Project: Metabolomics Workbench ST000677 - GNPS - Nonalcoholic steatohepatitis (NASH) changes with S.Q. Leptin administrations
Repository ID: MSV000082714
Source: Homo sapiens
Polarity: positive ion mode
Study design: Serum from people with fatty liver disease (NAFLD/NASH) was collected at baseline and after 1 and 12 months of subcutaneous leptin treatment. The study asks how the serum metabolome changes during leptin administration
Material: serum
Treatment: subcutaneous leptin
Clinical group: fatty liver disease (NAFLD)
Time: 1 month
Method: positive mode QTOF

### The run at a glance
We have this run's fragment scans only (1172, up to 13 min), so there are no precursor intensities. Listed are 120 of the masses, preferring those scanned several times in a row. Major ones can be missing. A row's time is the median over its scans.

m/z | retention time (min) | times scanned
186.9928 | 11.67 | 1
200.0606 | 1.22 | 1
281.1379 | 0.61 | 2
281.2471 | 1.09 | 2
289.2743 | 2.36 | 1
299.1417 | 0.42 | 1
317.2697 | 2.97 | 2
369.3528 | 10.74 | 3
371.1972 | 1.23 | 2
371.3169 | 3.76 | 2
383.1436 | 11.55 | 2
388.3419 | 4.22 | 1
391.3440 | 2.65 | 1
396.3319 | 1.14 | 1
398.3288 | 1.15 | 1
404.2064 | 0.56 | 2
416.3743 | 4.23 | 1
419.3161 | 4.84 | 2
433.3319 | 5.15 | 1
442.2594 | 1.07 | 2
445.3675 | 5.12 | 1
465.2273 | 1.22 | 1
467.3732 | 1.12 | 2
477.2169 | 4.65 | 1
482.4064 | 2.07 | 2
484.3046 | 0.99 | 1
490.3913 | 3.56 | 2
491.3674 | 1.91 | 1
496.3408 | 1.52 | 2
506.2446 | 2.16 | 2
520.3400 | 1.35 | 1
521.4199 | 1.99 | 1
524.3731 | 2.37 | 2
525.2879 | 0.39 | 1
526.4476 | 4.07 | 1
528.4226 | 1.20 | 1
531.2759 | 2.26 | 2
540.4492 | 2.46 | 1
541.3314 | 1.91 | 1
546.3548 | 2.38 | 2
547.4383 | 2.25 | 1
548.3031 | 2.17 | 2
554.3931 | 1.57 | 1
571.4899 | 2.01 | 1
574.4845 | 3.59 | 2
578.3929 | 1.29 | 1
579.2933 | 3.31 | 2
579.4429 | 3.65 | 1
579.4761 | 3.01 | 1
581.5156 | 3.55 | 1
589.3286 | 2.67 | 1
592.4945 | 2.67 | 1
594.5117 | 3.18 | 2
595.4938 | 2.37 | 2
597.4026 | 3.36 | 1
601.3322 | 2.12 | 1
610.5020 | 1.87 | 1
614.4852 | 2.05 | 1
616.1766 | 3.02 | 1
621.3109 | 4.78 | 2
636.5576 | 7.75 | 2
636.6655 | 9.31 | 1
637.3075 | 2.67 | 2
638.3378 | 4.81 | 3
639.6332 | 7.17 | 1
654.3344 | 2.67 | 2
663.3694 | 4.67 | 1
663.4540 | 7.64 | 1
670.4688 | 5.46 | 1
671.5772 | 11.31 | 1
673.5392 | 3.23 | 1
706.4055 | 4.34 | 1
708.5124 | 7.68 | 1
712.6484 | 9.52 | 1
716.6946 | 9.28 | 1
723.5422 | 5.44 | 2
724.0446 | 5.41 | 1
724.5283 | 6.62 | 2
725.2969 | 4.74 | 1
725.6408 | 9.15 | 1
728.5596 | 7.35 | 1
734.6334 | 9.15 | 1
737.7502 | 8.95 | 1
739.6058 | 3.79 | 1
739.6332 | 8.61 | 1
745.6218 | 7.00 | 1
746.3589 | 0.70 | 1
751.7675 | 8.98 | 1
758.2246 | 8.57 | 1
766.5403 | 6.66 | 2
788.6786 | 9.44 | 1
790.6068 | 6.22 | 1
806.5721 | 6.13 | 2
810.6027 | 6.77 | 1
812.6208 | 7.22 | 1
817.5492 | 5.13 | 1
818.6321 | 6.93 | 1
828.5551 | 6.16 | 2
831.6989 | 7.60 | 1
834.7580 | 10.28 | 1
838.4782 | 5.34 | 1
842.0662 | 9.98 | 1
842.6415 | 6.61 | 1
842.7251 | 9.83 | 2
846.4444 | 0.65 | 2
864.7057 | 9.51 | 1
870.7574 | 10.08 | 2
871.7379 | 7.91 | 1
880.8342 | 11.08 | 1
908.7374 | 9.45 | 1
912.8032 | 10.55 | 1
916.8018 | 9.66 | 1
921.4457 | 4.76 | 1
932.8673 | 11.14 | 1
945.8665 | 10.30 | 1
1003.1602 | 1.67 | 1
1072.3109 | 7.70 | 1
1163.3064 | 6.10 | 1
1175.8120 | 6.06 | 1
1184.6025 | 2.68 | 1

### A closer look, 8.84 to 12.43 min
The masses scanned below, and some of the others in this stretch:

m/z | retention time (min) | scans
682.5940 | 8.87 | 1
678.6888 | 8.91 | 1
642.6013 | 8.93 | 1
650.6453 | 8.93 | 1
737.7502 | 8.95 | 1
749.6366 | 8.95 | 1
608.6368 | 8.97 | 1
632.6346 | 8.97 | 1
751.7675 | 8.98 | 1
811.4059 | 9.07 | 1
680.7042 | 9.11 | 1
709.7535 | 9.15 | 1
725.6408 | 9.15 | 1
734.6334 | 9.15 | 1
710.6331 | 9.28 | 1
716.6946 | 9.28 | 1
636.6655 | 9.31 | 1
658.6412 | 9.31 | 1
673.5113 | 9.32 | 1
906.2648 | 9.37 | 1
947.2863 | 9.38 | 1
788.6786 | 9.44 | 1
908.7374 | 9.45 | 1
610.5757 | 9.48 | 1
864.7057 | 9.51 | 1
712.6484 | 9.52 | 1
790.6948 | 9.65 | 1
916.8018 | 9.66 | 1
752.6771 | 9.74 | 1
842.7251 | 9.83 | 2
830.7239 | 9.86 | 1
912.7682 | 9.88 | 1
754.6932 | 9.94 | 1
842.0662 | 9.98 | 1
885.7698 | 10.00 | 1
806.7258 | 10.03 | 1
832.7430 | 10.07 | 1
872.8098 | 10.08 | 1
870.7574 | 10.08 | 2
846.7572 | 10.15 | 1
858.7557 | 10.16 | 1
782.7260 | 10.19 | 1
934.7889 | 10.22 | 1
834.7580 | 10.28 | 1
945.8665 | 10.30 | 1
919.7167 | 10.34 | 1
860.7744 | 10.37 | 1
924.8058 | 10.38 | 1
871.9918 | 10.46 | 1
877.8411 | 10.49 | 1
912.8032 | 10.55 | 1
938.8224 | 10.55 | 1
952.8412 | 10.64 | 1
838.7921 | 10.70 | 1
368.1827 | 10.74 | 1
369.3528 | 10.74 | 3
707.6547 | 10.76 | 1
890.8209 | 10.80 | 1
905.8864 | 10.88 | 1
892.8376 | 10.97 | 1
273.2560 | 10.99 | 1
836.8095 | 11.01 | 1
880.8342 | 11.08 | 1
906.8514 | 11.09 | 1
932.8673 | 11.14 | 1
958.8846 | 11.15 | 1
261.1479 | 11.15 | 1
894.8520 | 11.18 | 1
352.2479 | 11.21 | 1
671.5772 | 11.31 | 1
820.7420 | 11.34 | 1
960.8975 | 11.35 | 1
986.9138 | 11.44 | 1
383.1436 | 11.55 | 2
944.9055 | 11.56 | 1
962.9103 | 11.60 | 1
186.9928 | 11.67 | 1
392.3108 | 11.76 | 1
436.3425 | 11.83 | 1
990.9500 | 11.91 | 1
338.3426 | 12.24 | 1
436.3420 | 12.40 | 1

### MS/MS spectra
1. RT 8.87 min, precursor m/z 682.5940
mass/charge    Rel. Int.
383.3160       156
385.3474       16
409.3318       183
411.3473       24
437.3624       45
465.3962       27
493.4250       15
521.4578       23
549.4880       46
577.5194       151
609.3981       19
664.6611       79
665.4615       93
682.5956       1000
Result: Candidate ion formulas, none certain: C48H76NO+, score 0.16. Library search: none.

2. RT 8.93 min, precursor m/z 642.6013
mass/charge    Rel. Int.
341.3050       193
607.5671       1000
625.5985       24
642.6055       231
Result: Tentative composition C39H80NO5+.
Peak assignments: 642.6055 precursor; 607.5671 C39H75O4+ loss of H2O + NH3; 341.3050 C21H41O3+

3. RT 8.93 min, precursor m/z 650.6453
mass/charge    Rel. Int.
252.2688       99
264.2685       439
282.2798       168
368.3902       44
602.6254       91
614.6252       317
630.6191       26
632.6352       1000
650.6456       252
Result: Cer 18:1;O2/24:0, C42H83NO3, [M+H]+; ceramide by its class-specific fragments.
Peak assignments: 650.6456 precursor; 632.6352 C42H82NO2+ loss of H2O; 614.6252 C42H80NO+ loss of 2 H2O; 602.6254 C41H80NO+ loss of CH4O2; 368.3902 C24H50NO+; 282.2798 C18H36NO+; 264.2685 C18H34N+; 252.2688 C17H34N+

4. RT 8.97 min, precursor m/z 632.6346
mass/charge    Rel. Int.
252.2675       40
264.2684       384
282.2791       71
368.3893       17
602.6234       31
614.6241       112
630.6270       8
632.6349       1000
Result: Appears at about the same time as scan 3, and together they fit one molecule, C42H83NO3, as [M+H]+ there and [M+H-H2O]+ here. That would make the ion C42H82NO2+.
Peak assignments: 632.6349 precursor; 614.6241 C42H80NO+ loss of H2O; 602.6234 C41H80NO+ loss of CH2O; 368.3893 C24H50NO+; 282.2791 C18H36NO+; 264.2684 C18H34N+; 252.2675 C17H34N+

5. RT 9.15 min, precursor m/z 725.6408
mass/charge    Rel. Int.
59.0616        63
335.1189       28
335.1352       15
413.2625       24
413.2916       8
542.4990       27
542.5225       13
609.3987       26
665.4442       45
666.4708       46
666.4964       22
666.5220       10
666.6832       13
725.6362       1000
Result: The ion is C43H85N2O6+. This ion alone may not settle the call.

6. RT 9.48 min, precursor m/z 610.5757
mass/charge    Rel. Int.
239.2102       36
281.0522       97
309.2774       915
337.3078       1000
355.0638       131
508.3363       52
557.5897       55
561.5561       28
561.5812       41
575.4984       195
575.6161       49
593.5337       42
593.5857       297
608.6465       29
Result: Candidate ion formulas, none certain: C38H76NO4+, score 0.35. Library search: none.

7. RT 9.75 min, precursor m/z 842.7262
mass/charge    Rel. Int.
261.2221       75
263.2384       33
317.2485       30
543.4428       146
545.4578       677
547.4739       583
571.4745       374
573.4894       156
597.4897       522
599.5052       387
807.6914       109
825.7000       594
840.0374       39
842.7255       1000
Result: triacylglycerol; TG 50:5; C53H92O6; [M+NH4]+.
Peak assignments: 842.7255 precursor; 825.7000 C53H93O6+ loss of NH3; 599.5052 C39H67O4+; 597.4897 C39H65O4+; 573.4894 C37H65O4+; 571.4745 C37H63O4+; 547.4739 C35H63O4+; 545.4578 C35H61O4+; 543.4428 C35H59O4+; 317.2485 C21H33O2+; 263.2384 C18H31O+; 261.2221 C18H29O+

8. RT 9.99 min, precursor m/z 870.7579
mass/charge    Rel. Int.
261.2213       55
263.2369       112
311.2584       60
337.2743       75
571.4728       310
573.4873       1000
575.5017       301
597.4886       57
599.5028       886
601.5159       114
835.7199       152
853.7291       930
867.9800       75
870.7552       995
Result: triacylglycerol; TG 52:5; C55H96O6; [M+NH4]+.
Peak assignments: 870.7552 precursor; 853.7291 C55H97O6+ loss of NH3; 835.7199 C55H95O5+ loss of H2O + NH3; 601.5159 C39H69O4+; 599.5028 C39H67O4+; 597.4886 C39H65O4+; 575.5017 C37H67O4+; 573.4873 C37H65O4+; 571.4728 C37H63O4+; 337.2743 C21H37O3+; 311.2584 C19H35O3+; 263.2369 C18H31O+; 261.2213 C18H29O+

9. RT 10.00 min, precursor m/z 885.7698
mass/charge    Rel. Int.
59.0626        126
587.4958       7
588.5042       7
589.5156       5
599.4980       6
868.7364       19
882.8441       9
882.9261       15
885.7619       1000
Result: Tentative composition C55H101N2O6+. This ion alone may not settle the call.

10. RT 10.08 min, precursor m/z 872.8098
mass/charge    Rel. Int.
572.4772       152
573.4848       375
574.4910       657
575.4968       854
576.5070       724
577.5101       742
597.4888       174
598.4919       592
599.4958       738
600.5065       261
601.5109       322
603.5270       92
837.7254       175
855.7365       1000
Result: Tentative composition C56H106NO5+. This ion alone may not settle the call.

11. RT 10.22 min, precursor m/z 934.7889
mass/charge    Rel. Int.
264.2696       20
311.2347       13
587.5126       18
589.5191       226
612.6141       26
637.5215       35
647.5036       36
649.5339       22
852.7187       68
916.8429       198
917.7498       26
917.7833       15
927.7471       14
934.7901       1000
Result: The ion is C60H104NO6+. Class: Glycerolipids.
Peak assignments: 934.7901 precursor; 852.7187 C58H94NO3+; 647.5036 C43H67O4+; 637.5215 C42H69O4+; 589.5191 C38H69O4+; 311.2347 C22H31O+; 264.2696 C18H34N+

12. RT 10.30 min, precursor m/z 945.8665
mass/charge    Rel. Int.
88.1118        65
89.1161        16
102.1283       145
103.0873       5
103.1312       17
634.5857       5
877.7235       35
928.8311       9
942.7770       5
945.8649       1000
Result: By mass alone: 102.1283 C6H16N+, 88.1118 C5H14N+. Formula: undetermined. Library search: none.

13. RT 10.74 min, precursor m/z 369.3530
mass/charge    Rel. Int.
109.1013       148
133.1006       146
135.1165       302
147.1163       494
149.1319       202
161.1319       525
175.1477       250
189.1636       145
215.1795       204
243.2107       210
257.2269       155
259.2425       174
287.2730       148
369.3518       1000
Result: The ion is C27H45+.
Peak assignments: 369.3518 precursor; 287.2730 C21H35+ loss of C6H10; 259.2425 C19H31+; 257.2269 C19H29+; 243.2107 C18H27+; 215.1795 C16H23+; 189.1636 C14H21+; 175.1477 C13H19+; 161.1319 C12H17+; 149.1319 C11H17+; 147.1163 C11H15+; 135.1165 C10H15+; 133.1006 C10H13+; 109.1013 C8H13+

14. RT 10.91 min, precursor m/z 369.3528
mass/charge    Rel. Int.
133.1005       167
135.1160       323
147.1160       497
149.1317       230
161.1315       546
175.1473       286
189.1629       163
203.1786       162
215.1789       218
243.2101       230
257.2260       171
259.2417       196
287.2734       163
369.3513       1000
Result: The ion is C27H45+. Class: Steroids and steroid derivatives.
Peak assignments: 369.3513 precursor; 287.2734 C21H35+ loss of C6H10; 259.2417 C19H31+; 257.2260 C19H29+; 243.2101 C18H27+; 215.1789 C16H23+; 203.1786 C15H23+; 189.1629 C14H21+; 175.1473 C13H19+; 161.1315 C12H17+; 149.1317 C11H17+; 147.1160 C11H15+; 135.1160 C10H15+; 133.1005 C10H13+

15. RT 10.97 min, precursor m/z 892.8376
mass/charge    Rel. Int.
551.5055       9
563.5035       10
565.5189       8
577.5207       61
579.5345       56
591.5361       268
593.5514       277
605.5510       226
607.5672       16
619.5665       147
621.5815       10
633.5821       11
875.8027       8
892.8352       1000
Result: Lipid: TG 53:1 (C56H106O6, [M+NH4]+).
Peak assignments: 892.8352 precursor; 633.5821 C41H77O4+; 619.5665 C40H75O4+; 607.5672 C39H75O4+; 605.5510 C39H73O4+; 593.5514 C38H73O4+; 591.5361 C38H71O4+; 579.5345 C37H71O4+; 577.5207 C37H69O4+

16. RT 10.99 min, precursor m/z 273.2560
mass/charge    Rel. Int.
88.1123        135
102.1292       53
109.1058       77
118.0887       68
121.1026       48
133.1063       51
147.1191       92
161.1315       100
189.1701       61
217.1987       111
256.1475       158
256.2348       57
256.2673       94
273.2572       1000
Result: By mass alone: 161.1315 C12H17+. Formula: undetermined. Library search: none.

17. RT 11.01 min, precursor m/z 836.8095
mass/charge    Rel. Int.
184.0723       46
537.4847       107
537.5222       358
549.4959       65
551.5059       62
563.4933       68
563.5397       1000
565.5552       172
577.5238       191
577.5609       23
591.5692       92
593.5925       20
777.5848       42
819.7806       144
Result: Tentative composition C53H106NO5+.
Peak assignments: 819.7806 C53H103O5+ loss of NH3; 591.5692 C39H75O3+; 565.5552 C37H73O3+; 563.5397 C37H71O3+; 551.5059 C35H67O4+; 537.5222 C35H69O3+; 537.4847 C34H65O4+

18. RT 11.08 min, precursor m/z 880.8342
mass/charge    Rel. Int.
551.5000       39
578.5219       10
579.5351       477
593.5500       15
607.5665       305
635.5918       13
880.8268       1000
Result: Level 3: TG 52:0 | C55H106O6 | [M+NH4]+. Only the total of carbons and double bonds is known.
Peak assignments: 880.8268 precursor; 607.5665 C39H75O4+; 579.5351 C37H71O4+; 551.5000 C35H67O4+

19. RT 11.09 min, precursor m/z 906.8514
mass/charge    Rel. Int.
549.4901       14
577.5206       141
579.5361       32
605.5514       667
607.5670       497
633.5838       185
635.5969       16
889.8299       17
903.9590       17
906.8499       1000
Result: Lipid: TG 54:1 (C57H108O6, [M+NH4]+).
Peak assignments: 906.8499 precursor; 633.5838 C41H77O4+; 607.5670 C39H75O4+; 605.5514 C39H73O4+; 579.5361 C37H71O4+; 577.5206 C37H69O4+

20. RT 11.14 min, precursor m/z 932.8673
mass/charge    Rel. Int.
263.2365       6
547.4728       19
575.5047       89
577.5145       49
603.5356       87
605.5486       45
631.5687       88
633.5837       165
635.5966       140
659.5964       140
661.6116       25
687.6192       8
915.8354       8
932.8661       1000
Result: Lipid: TG 56:2 (C59H110O6, [M+NH4]+).
Peak assignments: 932.8661 precursor; 915.8354 C59H111O6+ loss of NH3; 661.6116 C43H81O4+; 659.5964 C43H79O4+; 635.5966 C41H79O4+; 633.5837 C41H77O4+; 631.5687 C41H75O4+; 605.5486 C39H73O4+; 603.5356 C39H71O4+; 575.5047 C37H67O4+; 547.4728 C35H63O4+

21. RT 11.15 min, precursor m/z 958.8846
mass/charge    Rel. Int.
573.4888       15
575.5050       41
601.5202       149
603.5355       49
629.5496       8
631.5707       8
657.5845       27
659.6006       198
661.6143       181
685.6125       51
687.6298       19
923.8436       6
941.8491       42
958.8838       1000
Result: [M+NH4]+ of TG 58:3, C61H112O6 (rule-based lipid annotation). Only the total of carbons and double bonds is known.
Peak assignments: 958.8838 precursor; 941.8491 C61H113O6+ loss of NH3; 687.6298 C45H83O4+; 685.6125 C45H81O4+; 661.6143 C43H81O4+; 659.6006 C43H79O4+; 657.5845 C43H77O4+; 603.5355 C39H71O4+; 601.5202 C39H69O4+; 575.5050 C37H67O4+; 573.4888 C37H65O4+

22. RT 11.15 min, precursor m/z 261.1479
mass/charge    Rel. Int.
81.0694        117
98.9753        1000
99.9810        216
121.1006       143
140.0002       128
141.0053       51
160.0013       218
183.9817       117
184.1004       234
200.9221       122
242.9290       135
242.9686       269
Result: By mass alone: 121.1006 C9H13+, 81.0694 C6H9+. Formula: undetermined. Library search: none.

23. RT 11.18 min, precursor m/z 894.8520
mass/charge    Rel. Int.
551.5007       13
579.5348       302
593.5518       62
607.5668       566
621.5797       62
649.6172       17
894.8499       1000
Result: triacylglycerol; TG 53:0; C56H108O6; [M+NH4]+. Only the total of carbons and double bonds is known.
Peak assignments: 894.8499 precursor; 621.5797 C40H77O4+; 607.5668 C39H75O4+; 593.5518 C38H73O4+; 579.5348 C37H71O4+

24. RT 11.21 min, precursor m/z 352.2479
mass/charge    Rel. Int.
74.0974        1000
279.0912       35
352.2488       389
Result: The ion is C20H34NO4+.
Peak assignments: 352.2488 precursor; 74.0974 C4H12N+

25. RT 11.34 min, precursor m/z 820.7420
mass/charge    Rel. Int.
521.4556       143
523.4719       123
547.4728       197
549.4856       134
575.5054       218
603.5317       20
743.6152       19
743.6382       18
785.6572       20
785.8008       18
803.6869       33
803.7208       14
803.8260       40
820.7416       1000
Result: triacylglycerol; TG 48:2; C51H94O6; [M+NH4]+.
Peak assignments: 820.7416 precursor; 603.5317 C39H71O4+; 575.5054 C37H67O4+; 549.4856 C35H65O4+; 547.4728 C35H63O4+; 523.4719 C33H63O4+; 521.4556 C33H61O4+

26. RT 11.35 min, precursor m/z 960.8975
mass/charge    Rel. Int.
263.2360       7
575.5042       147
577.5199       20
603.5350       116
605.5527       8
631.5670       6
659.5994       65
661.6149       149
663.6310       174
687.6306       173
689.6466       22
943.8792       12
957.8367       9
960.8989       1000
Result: [M+NH4]+ of TG 58:2, C61H114O6 (rule-based lipid annotation).
Peak assignments: 960.8989 precursor; 689.6466 C45H85O4+; 687.6306 C45H83O4+; 663.6310 C43H83O4+; 661.6149 C43H81O4+; 659.5994 C43H79O4+; 605.5527 C39H73O4+; 603.5350 C39H71O4+; 577.5199 C37H69O4+; 575.5042 C37H67O4+; 263.2360 C18H31O+

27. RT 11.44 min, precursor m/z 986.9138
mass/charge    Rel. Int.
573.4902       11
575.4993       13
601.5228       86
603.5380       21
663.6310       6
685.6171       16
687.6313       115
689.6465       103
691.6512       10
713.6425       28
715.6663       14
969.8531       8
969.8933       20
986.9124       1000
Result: triacylglycerol; TG 60:3; C63H116O6; [M+NH4]+.
Peak assignments: 986.9124 precursor; 713.6425 C47H85O4+; 689.6465 C45H85O4+; 687.6313 C45H83O4+; 663.6310 C43H83O4+; 603.5380 C39H71O4+; 575.4993 C37H67O4+; 573.4902 C37H65O4+

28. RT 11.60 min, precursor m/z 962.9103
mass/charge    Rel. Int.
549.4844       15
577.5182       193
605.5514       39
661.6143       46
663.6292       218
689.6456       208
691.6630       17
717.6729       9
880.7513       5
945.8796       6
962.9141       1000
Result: Lipid: TG 58:1 (C61H116O6, [M+NH4]+).
Peak assignments: 962.9141 precursor; 691.6630 C45H87O4+; 689.6456 C45H85O4+; 663.6292 C43H83O4+; 661.6143 C43H81O4+; 605.5514 C39H73O4+; 577.5182 C37H69O4+; 549.4844 C35H65O4+

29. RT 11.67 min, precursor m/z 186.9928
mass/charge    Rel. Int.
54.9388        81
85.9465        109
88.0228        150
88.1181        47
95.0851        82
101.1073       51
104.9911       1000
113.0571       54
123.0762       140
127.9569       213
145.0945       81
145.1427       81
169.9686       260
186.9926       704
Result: Formula: undetermined. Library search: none.

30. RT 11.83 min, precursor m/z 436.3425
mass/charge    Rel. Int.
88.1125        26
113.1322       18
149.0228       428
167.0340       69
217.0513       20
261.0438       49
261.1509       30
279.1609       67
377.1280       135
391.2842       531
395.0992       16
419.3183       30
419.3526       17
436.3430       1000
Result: C26H46NO4+; most likely C26H42O4 as [M+NH4]+. No structure assigned.
Peak assignments: 436.3430 precursor; 391.2842 C24H39O4+ loss of C2H7N; 167.0340 C8H7O4+; 149.0228 C8H5O3+

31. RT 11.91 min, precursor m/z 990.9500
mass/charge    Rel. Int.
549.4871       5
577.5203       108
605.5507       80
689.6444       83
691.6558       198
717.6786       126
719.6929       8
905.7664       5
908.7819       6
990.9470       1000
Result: triacylglycerol; TG 60:1; C63H120O6; [M+NH4]+.
Peak assignments: 990.9470 precursor; 717.6786 C47H89O4+; 691.6558 C45H87O4+; 689.6444 C45H85O4+; 605.5507 C39H73O4+; 577.5203 C37H69O4+

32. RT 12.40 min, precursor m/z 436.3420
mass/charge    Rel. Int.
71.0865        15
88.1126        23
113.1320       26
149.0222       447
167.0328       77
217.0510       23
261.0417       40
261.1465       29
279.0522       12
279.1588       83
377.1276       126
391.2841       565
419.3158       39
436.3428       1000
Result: C26H46NO4+; most likely C26H42O4 as [M+NH4]+. No structure assigned.
Peak assignments: 436.3428 precursor; 419.3158 C26H43O4+ loss of NH3; 391.2841 C24H39O4+ loss of C2H7N; 279.1588 C16H23O4+; 167.0328 C8H7O4+; 149.0222 C8H5O3+; 113.1320 C8H17+

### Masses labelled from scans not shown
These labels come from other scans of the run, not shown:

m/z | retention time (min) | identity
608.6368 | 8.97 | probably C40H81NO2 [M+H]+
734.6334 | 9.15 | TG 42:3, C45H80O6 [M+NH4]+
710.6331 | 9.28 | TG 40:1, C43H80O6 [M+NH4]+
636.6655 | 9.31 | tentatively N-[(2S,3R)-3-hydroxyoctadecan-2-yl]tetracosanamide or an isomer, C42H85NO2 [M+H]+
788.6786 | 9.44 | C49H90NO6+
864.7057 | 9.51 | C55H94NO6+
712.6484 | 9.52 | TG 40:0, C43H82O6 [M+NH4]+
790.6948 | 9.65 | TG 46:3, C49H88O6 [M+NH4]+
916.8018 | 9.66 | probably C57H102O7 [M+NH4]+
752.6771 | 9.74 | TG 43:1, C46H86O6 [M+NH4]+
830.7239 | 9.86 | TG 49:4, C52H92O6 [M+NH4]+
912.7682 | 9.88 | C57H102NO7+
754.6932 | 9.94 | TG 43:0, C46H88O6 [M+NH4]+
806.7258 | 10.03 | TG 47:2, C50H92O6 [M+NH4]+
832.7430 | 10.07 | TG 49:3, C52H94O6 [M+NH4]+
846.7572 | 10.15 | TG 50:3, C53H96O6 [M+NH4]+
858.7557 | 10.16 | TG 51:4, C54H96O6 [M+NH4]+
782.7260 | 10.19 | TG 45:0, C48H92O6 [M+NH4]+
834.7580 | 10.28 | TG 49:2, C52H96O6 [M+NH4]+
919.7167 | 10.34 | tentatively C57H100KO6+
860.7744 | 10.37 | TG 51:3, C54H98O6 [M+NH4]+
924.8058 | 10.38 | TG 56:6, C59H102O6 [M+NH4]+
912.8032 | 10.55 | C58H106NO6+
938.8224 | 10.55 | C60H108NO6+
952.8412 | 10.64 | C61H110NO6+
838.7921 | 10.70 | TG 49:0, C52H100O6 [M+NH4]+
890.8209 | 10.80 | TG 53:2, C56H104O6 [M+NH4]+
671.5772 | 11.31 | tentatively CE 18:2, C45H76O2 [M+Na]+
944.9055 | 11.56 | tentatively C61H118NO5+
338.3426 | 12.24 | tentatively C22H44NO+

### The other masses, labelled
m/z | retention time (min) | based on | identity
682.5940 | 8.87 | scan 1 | not assigned
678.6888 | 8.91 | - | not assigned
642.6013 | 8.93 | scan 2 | tentatively C39H80NO5+
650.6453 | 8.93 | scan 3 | Cer 18:1;O2/24:0, C42H83NO3 [M+H]+
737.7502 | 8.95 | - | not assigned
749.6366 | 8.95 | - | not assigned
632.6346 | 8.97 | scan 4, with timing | probably [M+H-H2O]+ of the molecule that gives 650.6453 (Cer 18:1;O2/24:0)
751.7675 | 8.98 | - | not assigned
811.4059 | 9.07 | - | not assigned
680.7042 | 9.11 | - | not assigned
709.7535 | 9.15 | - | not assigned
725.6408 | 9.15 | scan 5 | probably C43H85N2O6+
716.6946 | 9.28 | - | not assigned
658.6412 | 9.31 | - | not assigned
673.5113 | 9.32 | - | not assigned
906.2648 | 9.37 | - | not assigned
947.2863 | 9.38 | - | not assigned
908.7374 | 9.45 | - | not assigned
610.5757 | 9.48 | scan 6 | not assigned
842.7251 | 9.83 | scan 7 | TG 50:5, C53H92O6 [M+NH4]+
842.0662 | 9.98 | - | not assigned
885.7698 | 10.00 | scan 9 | tentatively C55H101N2O6+
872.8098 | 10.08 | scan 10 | tentatively C56H106NO5+
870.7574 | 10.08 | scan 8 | TG 52:5, C55H96O6 [M+NH4]+
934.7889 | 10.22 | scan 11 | C60H104NO6+
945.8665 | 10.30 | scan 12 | not assigned
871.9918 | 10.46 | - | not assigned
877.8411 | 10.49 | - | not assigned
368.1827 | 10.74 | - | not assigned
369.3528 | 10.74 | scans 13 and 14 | C27H45+
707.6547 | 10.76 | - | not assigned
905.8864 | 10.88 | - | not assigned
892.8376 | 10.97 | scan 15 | TG 53:1, C56H106O6 [M+NH4]+
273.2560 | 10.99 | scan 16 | not assigned
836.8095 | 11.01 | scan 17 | tentatively C53H106NO5+
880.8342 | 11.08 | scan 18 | TG 52:0, C55H106O6 [M+NH4]+
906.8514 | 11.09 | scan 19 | TG 54:1, C57H108O6 [M+NH4]+
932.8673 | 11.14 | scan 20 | TG 56:2, C59H110O6 [M+NH4]+
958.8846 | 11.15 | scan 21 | TG 58:3, C61H112O6 [M+NH4]+
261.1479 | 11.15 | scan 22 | not assigned
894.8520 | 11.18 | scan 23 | TG 53:0, C56H108O6 [M+NH4]+
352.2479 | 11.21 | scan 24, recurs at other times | C20H34NO4+ (perhaps background, or a peak's tail)
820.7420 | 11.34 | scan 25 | TG 48:2, C51H94O6 [M+NH4]+
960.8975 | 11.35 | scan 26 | TG 58:2, C61H114O6 [M+NH4]+
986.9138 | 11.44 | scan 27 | TG 60:3, C63H116O6 [M+NH4]+
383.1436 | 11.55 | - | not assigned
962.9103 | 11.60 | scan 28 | TG 58:1, C61H116O6 [M+NH4]+
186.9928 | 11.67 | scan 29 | not assigned
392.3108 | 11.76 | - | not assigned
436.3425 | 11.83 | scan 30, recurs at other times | probably C26H42O4 [M+NH4]+ (perhaps background, or a peak's tail)
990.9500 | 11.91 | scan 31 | TG 60:1, C63H120O6 [M+NH4]+
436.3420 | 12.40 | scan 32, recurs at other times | probably C26H42O4 [M+NH4]+ (perhaps background, or a peak's tail)

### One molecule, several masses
- At 8.93 min, 2 masses probably come from one molecule, Cer 18:1;O2/24:0 (C42H83NO3): 650.6453 [M+H]+ and 632.6346 [M+H-H2O]+.